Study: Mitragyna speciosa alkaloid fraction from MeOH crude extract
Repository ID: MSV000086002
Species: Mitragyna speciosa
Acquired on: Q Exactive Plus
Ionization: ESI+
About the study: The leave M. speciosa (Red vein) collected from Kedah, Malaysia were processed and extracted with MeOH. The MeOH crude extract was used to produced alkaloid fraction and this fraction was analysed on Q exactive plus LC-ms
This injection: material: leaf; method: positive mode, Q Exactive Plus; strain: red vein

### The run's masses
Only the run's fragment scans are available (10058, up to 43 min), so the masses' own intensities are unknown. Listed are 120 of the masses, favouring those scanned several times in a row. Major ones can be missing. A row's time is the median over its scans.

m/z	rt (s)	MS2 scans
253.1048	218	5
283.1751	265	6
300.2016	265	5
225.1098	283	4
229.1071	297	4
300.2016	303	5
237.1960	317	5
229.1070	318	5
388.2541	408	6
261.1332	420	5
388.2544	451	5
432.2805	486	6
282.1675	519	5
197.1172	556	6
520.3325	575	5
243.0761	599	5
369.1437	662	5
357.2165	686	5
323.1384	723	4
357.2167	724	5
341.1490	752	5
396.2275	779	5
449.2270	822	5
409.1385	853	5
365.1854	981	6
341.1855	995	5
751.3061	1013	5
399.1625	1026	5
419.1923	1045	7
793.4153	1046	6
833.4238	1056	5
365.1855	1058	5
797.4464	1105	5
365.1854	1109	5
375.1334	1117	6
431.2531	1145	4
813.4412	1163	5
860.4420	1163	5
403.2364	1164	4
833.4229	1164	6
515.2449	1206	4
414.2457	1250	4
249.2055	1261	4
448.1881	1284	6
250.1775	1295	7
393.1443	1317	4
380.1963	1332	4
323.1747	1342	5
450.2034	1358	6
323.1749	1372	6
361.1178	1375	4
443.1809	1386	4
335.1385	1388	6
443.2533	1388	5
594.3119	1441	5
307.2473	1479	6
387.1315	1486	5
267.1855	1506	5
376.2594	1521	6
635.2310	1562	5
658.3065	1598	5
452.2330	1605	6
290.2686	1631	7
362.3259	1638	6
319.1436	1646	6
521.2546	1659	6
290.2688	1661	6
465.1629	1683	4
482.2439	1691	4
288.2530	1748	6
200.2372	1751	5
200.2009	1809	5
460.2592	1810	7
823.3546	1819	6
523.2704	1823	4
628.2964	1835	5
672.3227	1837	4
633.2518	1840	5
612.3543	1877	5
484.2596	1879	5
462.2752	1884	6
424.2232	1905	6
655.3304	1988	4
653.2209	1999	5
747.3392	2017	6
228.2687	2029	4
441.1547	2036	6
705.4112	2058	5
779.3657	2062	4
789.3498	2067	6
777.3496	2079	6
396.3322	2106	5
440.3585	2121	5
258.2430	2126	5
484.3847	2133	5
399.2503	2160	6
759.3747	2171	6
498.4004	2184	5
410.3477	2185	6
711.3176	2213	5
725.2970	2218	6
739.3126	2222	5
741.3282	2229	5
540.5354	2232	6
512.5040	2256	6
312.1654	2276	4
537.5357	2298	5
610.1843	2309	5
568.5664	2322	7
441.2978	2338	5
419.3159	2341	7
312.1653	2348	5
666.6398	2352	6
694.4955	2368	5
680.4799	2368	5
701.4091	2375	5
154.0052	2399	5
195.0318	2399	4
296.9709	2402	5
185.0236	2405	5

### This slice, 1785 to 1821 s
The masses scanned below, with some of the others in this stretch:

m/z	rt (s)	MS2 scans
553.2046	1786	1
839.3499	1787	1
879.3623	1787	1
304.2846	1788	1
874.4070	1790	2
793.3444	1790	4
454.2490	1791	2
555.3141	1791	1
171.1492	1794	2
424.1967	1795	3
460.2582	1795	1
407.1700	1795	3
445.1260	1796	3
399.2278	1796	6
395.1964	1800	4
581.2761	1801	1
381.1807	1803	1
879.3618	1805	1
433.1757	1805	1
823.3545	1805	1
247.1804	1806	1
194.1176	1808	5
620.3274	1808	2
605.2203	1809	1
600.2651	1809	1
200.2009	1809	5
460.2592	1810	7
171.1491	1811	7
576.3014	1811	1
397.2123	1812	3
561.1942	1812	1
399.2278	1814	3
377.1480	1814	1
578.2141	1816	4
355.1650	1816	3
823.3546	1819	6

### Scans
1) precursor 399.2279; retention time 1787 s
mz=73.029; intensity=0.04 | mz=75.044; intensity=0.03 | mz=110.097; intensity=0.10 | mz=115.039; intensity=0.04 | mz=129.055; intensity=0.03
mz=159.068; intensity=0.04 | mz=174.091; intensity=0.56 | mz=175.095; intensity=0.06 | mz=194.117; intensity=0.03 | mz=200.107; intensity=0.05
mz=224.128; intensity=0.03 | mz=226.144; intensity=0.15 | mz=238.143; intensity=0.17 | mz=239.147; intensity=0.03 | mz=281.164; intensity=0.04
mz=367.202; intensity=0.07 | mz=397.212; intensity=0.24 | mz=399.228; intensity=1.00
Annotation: Assigned product ions: 367.202 C22H27N2O3+, 238.143 C13H20NO3+, 226.144 C12H20NO3+, 200.107 C13H14NO+, 174.091 C11H12NO+, 110.097 C7H12N+. C23H30N2O4, [M+H]+: Mitragynine or an isomer (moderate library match). CCC1CN2CCc3c([nH]c4cccc(OC)c34)C2CC1C(=COC)C(=O)OC

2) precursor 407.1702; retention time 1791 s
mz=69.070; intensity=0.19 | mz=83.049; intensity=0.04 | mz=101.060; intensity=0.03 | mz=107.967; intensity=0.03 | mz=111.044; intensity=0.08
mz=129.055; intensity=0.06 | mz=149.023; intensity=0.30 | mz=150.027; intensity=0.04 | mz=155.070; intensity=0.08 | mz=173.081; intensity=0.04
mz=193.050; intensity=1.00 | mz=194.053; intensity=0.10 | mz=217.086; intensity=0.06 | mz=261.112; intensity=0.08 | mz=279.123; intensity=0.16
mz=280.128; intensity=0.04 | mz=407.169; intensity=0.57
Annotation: Best ion formula, uncertain: C21H27O8+. Estimated probability 0.70. Class: Carboxylic acids and derivatives.
Possible structures for C21H26O8 [M+H]+ (probability): CC1(C)COC(=O)CCCCC(=O)OCCOC(=O)c2ccccc2C(=O)OC1, p=15%; CC1(C)COC(=O)CCCCC(=O)OCCOC(=O)c2ccc(cc2)C(=O)OC1 (in silico), p=5%; none of these, p=80%

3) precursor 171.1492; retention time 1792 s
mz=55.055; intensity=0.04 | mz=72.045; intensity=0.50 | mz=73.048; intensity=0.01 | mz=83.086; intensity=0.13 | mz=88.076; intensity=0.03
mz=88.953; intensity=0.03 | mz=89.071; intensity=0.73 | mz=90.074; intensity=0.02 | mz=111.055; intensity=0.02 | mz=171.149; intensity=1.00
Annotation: Assigned ions: 89.071 C3H9N2O+, 83.086 C6H11+, 72.045 C3H6NO+, 55.055 C4H7+. Likely formula C9H18N2O ([M+H]+, ion C9H19N2O+). Estimated probability 0.90.
Possible structures for C9H18N2O [M+H]+ (probability): 3-Cyclohexyl-1,1-dimethylurea, CN(C)C(=O)NC1CCCCC1, p=14%; none of these, p=86%

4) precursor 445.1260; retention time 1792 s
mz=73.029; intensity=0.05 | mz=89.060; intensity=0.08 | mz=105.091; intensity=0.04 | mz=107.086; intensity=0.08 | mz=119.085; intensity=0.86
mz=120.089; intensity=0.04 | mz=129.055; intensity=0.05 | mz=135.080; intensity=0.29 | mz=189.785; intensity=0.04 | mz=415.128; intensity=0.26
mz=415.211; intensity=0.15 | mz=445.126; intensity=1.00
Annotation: Best ion formula, uncertain: C21H26KO8+. Estimated probability 0.67. Class: Carboxylic acids and derivatives. Another ion of the same compound would help confirm this.

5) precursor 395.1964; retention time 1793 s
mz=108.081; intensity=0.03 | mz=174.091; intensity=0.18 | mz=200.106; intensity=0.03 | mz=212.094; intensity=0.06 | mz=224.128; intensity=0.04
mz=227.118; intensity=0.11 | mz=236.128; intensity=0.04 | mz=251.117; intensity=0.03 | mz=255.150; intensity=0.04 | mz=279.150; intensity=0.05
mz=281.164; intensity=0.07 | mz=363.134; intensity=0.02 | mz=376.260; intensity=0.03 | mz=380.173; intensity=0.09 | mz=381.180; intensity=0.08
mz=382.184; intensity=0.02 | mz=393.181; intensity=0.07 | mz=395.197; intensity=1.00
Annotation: Likely formula C23H26N2O4 ([M+H]+, ion C23H27N2O4+). Estimated probability 0.84.

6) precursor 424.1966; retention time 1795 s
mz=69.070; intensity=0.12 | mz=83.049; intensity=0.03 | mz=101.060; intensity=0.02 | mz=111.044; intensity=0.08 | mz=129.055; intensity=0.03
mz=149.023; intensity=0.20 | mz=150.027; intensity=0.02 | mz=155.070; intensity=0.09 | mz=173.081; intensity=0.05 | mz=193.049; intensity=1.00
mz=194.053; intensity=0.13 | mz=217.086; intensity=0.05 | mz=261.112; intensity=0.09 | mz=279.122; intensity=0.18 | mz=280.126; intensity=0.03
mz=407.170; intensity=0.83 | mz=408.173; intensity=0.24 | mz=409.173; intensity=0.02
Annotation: Likely formula C21H26O8 ([M+NH4]+, ion C21H30NO8+). Estimated probability 0.97. Class: Carboxylic acids and derivatives.
Possible structures for C21H26O8 [M+NH4]+ (probability): CC1(C)COC(=O)CCCCC(=O)OCCOC(=O)c2ccccc2C(=O)OC1, p=13%; CC1(C)COC(=O)CCCCC(=O)OCCOC(=O)c2ccc(cc2)C(=O)OC1 (in silico), p=12%; none of these, p=75%

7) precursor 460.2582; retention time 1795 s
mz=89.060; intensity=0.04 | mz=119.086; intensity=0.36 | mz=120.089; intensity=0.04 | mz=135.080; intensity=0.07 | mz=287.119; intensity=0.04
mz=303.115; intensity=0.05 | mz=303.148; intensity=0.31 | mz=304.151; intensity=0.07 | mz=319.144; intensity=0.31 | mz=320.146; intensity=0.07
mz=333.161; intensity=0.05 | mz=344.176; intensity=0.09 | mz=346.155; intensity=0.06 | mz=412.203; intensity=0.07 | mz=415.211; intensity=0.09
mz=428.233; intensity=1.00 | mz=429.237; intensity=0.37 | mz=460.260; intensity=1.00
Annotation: Losses from the precursor: CH4O to 428.233. Best ion formula, uncertain: C28H34N3O3+. Estimated probability 0.63.

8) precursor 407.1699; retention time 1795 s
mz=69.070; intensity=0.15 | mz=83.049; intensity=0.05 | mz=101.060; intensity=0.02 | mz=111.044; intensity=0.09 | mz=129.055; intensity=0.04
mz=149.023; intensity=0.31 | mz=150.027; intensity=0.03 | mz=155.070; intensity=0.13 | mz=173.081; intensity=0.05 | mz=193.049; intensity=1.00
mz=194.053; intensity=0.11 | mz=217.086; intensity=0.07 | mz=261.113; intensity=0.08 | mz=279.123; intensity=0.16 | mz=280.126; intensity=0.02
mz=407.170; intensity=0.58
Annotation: Elutes with scan 6, and together they fit one molecule, C21H26O8, as [M+NH4]+ there and [M+H]+ here. So this ion is probably C21H27O8+.
Possible structures for C21H26O8 [M+H]+ (probability): CC1(C)COC(=O)CCCCC(=O)OCCOC(=O)c2ccccc2C(=O)OC1, p=15%; CC1(C)COC(=O)CCCCC(=O)OCCOC(=O)c2ccc(cc2)C(=O)OC1 (in silico), p=5%; none of these, p=80%

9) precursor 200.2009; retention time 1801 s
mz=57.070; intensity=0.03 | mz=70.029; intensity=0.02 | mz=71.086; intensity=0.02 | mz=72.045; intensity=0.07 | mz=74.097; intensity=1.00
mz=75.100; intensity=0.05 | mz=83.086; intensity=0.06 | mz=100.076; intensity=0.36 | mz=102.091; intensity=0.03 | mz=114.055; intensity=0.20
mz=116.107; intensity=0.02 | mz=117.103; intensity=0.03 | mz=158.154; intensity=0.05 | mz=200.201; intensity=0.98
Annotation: Likely formula C12H25NO ([M+H]+, ion C12H26NO+). Estimated probability 0.99.

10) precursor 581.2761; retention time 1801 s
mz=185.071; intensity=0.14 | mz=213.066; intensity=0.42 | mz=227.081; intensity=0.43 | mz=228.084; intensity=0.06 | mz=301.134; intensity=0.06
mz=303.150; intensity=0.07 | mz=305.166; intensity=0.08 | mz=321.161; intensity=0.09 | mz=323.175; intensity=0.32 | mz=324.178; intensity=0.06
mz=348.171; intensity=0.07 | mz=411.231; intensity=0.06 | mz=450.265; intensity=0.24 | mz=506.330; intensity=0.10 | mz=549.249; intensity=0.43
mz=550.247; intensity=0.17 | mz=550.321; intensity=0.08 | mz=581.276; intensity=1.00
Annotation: Losses from the precursor: CH4O to 549.249. Likely formula C34H36N4O5 ([M+H]+, ion C34H37N4O5+). Estimated probability 0.81.

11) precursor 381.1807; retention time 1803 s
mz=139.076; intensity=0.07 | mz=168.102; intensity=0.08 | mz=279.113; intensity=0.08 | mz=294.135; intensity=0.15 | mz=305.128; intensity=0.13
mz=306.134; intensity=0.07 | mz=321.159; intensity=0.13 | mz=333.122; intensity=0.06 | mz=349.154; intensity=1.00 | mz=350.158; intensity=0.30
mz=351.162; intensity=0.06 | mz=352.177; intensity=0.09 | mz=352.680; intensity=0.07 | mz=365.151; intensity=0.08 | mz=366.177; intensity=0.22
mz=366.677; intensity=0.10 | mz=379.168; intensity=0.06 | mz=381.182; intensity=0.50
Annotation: Losses from the precursor: CH4O to 349.154, C2H4O2 to 321.159. Likely formula C22H24N2O4 ([M+H]+, ion C22H25N2O4+). Estimated probability 0.90.

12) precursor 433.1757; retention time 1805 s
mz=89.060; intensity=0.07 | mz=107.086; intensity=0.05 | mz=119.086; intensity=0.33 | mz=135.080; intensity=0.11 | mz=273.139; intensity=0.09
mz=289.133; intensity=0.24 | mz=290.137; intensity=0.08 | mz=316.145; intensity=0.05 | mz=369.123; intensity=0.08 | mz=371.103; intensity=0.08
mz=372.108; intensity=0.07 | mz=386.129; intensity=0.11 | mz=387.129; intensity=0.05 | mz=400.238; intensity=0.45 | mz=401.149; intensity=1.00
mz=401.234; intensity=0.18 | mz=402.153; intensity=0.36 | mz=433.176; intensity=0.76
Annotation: Losses from the precursor: CH4O to 401.149. Assigned ions: 401.149 C24H21N2O4+, 289.133 C19H17N2O+, 119.086 C9H11+. Best ion formula, uncertain: C25H25N2O5+. Estimated probability 0.79.

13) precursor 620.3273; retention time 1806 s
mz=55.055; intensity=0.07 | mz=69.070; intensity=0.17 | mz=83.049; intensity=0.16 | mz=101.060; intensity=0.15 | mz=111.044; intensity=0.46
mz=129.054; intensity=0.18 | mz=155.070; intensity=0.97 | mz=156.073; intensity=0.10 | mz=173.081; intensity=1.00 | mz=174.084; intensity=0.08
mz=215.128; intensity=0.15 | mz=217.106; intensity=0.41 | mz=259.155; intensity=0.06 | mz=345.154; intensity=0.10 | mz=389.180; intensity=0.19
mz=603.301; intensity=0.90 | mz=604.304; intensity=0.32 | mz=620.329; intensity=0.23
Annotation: Assigned ions: 173.081 C8H13O4+, 155.070 C8H11O3+. Likely formula C29H46O13 ([M+NH4]+, ion C29H50NO13+). Estimated probability 0.98. Class: Carboxylic acids and derivatives.

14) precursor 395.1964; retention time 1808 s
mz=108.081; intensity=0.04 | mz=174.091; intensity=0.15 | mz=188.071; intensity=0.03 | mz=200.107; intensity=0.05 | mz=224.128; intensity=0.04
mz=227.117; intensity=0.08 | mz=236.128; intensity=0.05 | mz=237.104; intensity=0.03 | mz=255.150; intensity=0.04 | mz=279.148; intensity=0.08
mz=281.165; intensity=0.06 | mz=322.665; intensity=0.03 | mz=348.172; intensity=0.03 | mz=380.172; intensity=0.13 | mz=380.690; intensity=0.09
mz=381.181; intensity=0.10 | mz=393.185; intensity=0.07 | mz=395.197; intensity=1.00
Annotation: Likely formula C23H26N2O4 ([M+H]+, ion C23H27N2O4+). Estimated probability 0.82.

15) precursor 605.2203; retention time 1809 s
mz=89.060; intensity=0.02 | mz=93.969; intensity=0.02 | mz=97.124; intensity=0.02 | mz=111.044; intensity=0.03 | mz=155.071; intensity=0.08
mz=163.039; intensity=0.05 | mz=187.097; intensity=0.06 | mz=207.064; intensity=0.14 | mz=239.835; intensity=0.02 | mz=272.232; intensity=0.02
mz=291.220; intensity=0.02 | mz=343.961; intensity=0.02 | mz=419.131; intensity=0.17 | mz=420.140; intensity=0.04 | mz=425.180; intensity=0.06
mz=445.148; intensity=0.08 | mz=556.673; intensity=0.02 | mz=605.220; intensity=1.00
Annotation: Fragments: 419.131 C19H24NaO9+, 207.064 C11H11O4+, 187.097 C9H15O4+, 155.071 C8H11O3+. Best ion formula, uncertain: C28H38NaO13+. Estimated probability 0.66.

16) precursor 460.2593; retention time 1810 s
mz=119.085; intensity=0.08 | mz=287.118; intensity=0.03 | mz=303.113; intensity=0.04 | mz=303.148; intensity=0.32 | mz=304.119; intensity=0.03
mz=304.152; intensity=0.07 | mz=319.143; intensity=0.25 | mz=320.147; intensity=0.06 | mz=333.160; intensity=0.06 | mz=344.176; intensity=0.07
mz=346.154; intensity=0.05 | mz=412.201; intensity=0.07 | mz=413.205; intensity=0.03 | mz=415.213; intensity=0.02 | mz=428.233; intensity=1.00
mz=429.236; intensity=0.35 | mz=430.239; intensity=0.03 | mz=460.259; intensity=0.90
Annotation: Losses from the precursor: CH4O to 428.233. Best ion formula, uncertain: C28H34N3O3+. Estimated probability 0.63.

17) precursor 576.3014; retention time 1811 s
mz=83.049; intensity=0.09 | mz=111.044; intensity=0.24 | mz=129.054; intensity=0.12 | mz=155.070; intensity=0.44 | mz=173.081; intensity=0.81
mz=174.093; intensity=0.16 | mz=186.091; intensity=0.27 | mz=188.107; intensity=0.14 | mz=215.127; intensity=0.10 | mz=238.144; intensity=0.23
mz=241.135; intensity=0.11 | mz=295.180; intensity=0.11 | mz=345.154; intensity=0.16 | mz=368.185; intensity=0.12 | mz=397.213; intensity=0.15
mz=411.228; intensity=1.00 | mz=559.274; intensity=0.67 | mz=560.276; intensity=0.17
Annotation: Losses from the precursor: NH3 to 559.274. Assigned ions: 559.274 C27H43O12+, 238.144 C13H20NO3+, 186.091 C12H12NO+, 173.081 C8H13O4+, 155.070 C8H11O3+, 111.044 C6H7O2+. Best ion formula, uncertain: C27H46NO12+. Estimated probability 0.57.

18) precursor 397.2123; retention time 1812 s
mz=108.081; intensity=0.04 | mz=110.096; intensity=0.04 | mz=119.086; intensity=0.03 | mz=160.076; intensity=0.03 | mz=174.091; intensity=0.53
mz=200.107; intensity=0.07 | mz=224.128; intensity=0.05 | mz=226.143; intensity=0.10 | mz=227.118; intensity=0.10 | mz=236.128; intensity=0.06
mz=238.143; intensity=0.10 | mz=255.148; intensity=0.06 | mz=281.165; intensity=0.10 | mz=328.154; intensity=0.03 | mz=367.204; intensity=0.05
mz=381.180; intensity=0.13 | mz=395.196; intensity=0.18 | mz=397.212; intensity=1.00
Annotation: Likely formula C23H28N2O4 ([M+H]+, ion C23H29N2O4+). Estimated probability 0.94.
Possible structures for C23H28N2O4 [M+H]+ (probability): Paynantheine, C=CC1CN2CCc3c([nH]c4cccc(OC)c34)C2CC1C(=COC)C(=O)OC, p=46%; none of these, p=54%

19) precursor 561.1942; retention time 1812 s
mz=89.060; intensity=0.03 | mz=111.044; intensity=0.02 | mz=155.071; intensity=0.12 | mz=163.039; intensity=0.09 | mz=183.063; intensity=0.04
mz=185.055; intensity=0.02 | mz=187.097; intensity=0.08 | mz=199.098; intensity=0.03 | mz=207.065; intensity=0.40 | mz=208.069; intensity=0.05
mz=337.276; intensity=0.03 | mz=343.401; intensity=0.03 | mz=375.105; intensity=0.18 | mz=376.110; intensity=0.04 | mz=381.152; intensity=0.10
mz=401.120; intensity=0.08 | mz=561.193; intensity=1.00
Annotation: Assigned ions: 375.105 C17H20NaO8+, 207.065 C11H11O4+. Best ion formula, uncertain: C26H34NaO12+. Estimated probability 0.66.

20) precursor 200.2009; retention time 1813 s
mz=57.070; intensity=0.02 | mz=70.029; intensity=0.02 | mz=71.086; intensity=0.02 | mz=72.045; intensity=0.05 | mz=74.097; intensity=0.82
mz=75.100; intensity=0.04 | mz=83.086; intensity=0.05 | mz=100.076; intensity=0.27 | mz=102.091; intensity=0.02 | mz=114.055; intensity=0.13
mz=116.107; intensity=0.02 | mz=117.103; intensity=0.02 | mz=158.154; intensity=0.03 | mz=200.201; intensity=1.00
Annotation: Assigned ions: 100.076 C5H10NO+, 83.086 C6H11+, 74.097 C4H12N+, 72.045 C3H6NO+. Likely formula C12H25NO ([M+H]+, ion C12H26NO+). Estimated probability 0.99.

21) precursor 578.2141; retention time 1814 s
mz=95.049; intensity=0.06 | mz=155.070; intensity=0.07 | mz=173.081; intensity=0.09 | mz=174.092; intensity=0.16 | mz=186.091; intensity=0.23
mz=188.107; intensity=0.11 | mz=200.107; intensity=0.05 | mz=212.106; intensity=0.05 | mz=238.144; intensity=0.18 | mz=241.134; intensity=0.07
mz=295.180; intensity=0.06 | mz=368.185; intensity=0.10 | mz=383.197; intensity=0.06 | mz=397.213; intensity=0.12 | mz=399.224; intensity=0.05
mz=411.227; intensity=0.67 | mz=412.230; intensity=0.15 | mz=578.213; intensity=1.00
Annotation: Formula: undetermined. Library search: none.

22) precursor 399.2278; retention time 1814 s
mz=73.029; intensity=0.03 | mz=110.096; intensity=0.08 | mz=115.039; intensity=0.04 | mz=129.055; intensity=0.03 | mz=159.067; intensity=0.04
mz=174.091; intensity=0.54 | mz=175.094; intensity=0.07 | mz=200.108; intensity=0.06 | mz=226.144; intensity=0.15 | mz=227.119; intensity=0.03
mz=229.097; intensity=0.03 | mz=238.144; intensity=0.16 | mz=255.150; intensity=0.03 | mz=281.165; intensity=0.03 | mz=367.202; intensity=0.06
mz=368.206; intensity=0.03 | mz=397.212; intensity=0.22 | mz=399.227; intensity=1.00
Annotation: Tentative: Mitragynine (C23H30N2O4, [M+H]+), CCC1CN2CCc3c([nH]c4cccc(OC)c34)C2CC1C(=COC)C(=O)OC, or a close isomer.

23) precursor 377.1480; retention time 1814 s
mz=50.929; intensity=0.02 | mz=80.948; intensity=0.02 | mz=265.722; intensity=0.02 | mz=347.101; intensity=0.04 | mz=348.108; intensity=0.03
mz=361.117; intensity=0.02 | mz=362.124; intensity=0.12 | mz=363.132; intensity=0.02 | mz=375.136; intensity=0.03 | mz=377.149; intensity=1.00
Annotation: Best ion formula, uncertain: C22H21N2O4+. May be an in-source fragment.

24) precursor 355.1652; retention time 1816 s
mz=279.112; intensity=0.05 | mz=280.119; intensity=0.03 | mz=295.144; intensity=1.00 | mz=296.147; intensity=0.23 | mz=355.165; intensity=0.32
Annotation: Losses from the precursor: C2H4O2 to 295.144. Best ion formula, uncertain: C20H23N2O4+. Estimated probability 0.63.

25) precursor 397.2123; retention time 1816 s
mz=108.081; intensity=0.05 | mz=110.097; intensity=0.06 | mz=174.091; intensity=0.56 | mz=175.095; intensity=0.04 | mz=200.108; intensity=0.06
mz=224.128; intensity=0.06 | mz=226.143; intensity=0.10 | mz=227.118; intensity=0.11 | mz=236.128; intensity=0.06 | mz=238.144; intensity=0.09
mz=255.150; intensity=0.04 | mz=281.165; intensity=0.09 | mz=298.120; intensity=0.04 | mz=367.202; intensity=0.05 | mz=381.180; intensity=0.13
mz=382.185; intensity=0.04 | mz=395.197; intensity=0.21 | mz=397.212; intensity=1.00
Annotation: Peaks explained: 381.180 C22H25N2O4+, 227.118 C14H15N2O+, 226.143 C12H20NO3+, 174.091 C11H12NO+. Likely formula C23H28N2O4 ([M+H]+, ion C23H29N2O4+). Estimated probability 0.94.
Possible structures for C23H28N2O4 [M+H]+ (probability): Paynantheine, C=CC1CN2CCc3c([nH]c4cccc(OC)c34)C2CC1C(=COC)C(=O)OC, p=46%; none of these, p=54%

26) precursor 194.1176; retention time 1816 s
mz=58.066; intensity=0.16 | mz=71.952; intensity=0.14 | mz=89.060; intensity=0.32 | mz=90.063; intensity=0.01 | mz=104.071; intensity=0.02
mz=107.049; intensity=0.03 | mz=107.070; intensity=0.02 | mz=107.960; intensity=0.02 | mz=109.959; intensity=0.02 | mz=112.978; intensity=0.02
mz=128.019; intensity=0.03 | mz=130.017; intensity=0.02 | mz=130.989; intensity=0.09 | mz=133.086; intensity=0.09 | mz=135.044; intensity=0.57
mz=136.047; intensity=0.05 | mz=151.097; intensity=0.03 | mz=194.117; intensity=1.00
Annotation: Peaks explained: 135.044 C8H7O2+, 58.066 C3H8N+. Composition C11H16NO2+; not identified further. Estimated probability 1.00.
Possible structures for C11H16NO2 [M]+ (probability): (4-carboxyphenyl)methyl-trimethylazanium, C[N+](C)(C)Cc1ccc(C(=O)O)cc1, p=23%; none of these, p=77%

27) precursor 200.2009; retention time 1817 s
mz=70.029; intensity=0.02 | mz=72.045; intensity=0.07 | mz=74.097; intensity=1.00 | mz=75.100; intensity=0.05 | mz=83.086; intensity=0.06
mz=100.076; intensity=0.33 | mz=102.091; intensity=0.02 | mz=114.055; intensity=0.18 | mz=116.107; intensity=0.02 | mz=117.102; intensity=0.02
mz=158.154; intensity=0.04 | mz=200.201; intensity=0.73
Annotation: Likely formula C12H25NO ([M+H]+, ion C12H26NO+). Estimated probability 0.99.

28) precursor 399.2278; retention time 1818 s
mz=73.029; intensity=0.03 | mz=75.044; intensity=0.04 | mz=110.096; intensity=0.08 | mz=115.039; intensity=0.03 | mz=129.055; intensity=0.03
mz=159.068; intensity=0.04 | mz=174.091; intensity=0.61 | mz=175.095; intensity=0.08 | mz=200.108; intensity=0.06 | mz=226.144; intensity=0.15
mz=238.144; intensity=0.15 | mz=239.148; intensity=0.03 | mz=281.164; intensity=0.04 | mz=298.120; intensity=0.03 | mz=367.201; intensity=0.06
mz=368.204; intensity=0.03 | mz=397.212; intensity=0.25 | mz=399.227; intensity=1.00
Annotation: Tentative: Mitragynine (C23H30N2O4, [M+H]+), CCC1CN2CCc3c([nH]c4cccc(OC)c34)C2CC1C(=COC)C(=O)OC, or a close isomer. Belongs to Corynanthean-type alkaloids.

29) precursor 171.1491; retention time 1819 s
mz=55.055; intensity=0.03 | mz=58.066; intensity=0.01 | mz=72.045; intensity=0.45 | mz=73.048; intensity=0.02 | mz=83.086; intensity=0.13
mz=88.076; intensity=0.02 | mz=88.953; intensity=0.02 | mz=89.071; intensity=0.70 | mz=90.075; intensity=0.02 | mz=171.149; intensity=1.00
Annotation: Peaks explained: 89.071 C3H9N2O+, 83.086 C6H11+, 72.045 C3H6NO+, 55.055 C4H7+. Likely formula C9H18N2O ([M+H]+, ion C9H19N2O+). Estimated probability 0.90.
Possible structures for C9H18N2O [M+H]+ (probability): 3-Cyclohexyl-1,1-dimethylurea, CN(C)C(=O)NC1CCCCC1, p=14%; none of these, p=86%

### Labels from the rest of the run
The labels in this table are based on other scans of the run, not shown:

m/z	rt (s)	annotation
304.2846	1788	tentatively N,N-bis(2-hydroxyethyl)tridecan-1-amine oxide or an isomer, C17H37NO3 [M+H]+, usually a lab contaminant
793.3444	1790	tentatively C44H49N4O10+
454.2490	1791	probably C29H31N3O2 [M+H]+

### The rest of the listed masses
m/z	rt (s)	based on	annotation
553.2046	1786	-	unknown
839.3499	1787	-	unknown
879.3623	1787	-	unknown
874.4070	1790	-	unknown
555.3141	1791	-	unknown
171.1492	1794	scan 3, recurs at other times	probably C9H18N2O [M+H]+ (perhaps background, or a peak's tail)
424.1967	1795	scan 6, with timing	probably [M+NH4]+ of the molecule that gives 407.1700 (C21H26O8)
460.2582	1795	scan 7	tentatively C28H34N3O3+
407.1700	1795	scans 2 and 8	probably C21H26O8 [M+H]+
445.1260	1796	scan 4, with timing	probably [M+K]+ of the molecule that gives 407.1700 (C21H26O8)
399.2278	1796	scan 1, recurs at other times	tentatively Mitragynine or an isomer, C23H30N2O4 [M+H]+ (perhaps background, or a peak's tail)
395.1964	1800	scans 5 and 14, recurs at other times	probably C23H26N2O4 [M+H]+ (perhaps background, or a peak's tail)
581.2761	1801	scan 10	probably C34H36N4O5 [M+H]+
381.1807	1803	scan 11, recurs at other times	probably C22H24N2O4 [M+H]+ (perhaps background, or a peak's tail)
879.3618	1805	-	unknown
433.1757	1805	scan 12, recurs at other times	tentatively C25H25N2O5+ (perhaps background, or a peak's tail)
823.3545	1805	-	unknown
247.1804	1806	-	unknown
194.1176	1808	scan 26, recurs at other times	C11H16NO2+ (perhaps background, or a peak's tail)
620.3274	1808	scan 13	probably C29H46O13 [M+NH4]+
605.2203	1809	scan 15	tentatively C28H38NaO13+
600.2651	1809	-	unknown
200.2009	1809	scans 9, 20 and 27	probably C12H25NO [M+H]+
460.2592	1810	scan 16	tentatively C28H34N3O3+
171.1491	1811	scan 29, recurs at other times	probably C9H18N2O [M+H]+ (perhaps background, or a peak's tail)
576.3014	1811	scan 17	tentatively C27H46NO12+
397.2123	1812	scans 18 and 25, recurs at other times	probably C23H28N2O4 [M+H]+ (perhaps background, or a peak's tail)
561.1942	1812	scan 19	tentatively C26H34NaO12+
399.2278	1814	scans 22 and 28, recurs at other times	tentatively Mitragynine or an isomer, C23H30N2O4 [M+H]+ (perhaps background, or a peak's tail)
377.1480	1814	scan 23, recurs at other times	tentatively C22H21N2O4+ (perhaps background, or a peak's tail)
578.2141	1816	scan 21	unknown
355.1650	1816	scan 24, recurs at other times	tentatively C20H23N2O4+ (perhaps background, or a peak's tail)
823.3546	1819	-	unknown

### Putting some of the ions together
- At 1795 s, 3 masses probably come from one molecule, C21H26O8: 407.1700 [M+H]+, 424.1967 [M+NH4]+ and 445.1260 [M+K]+.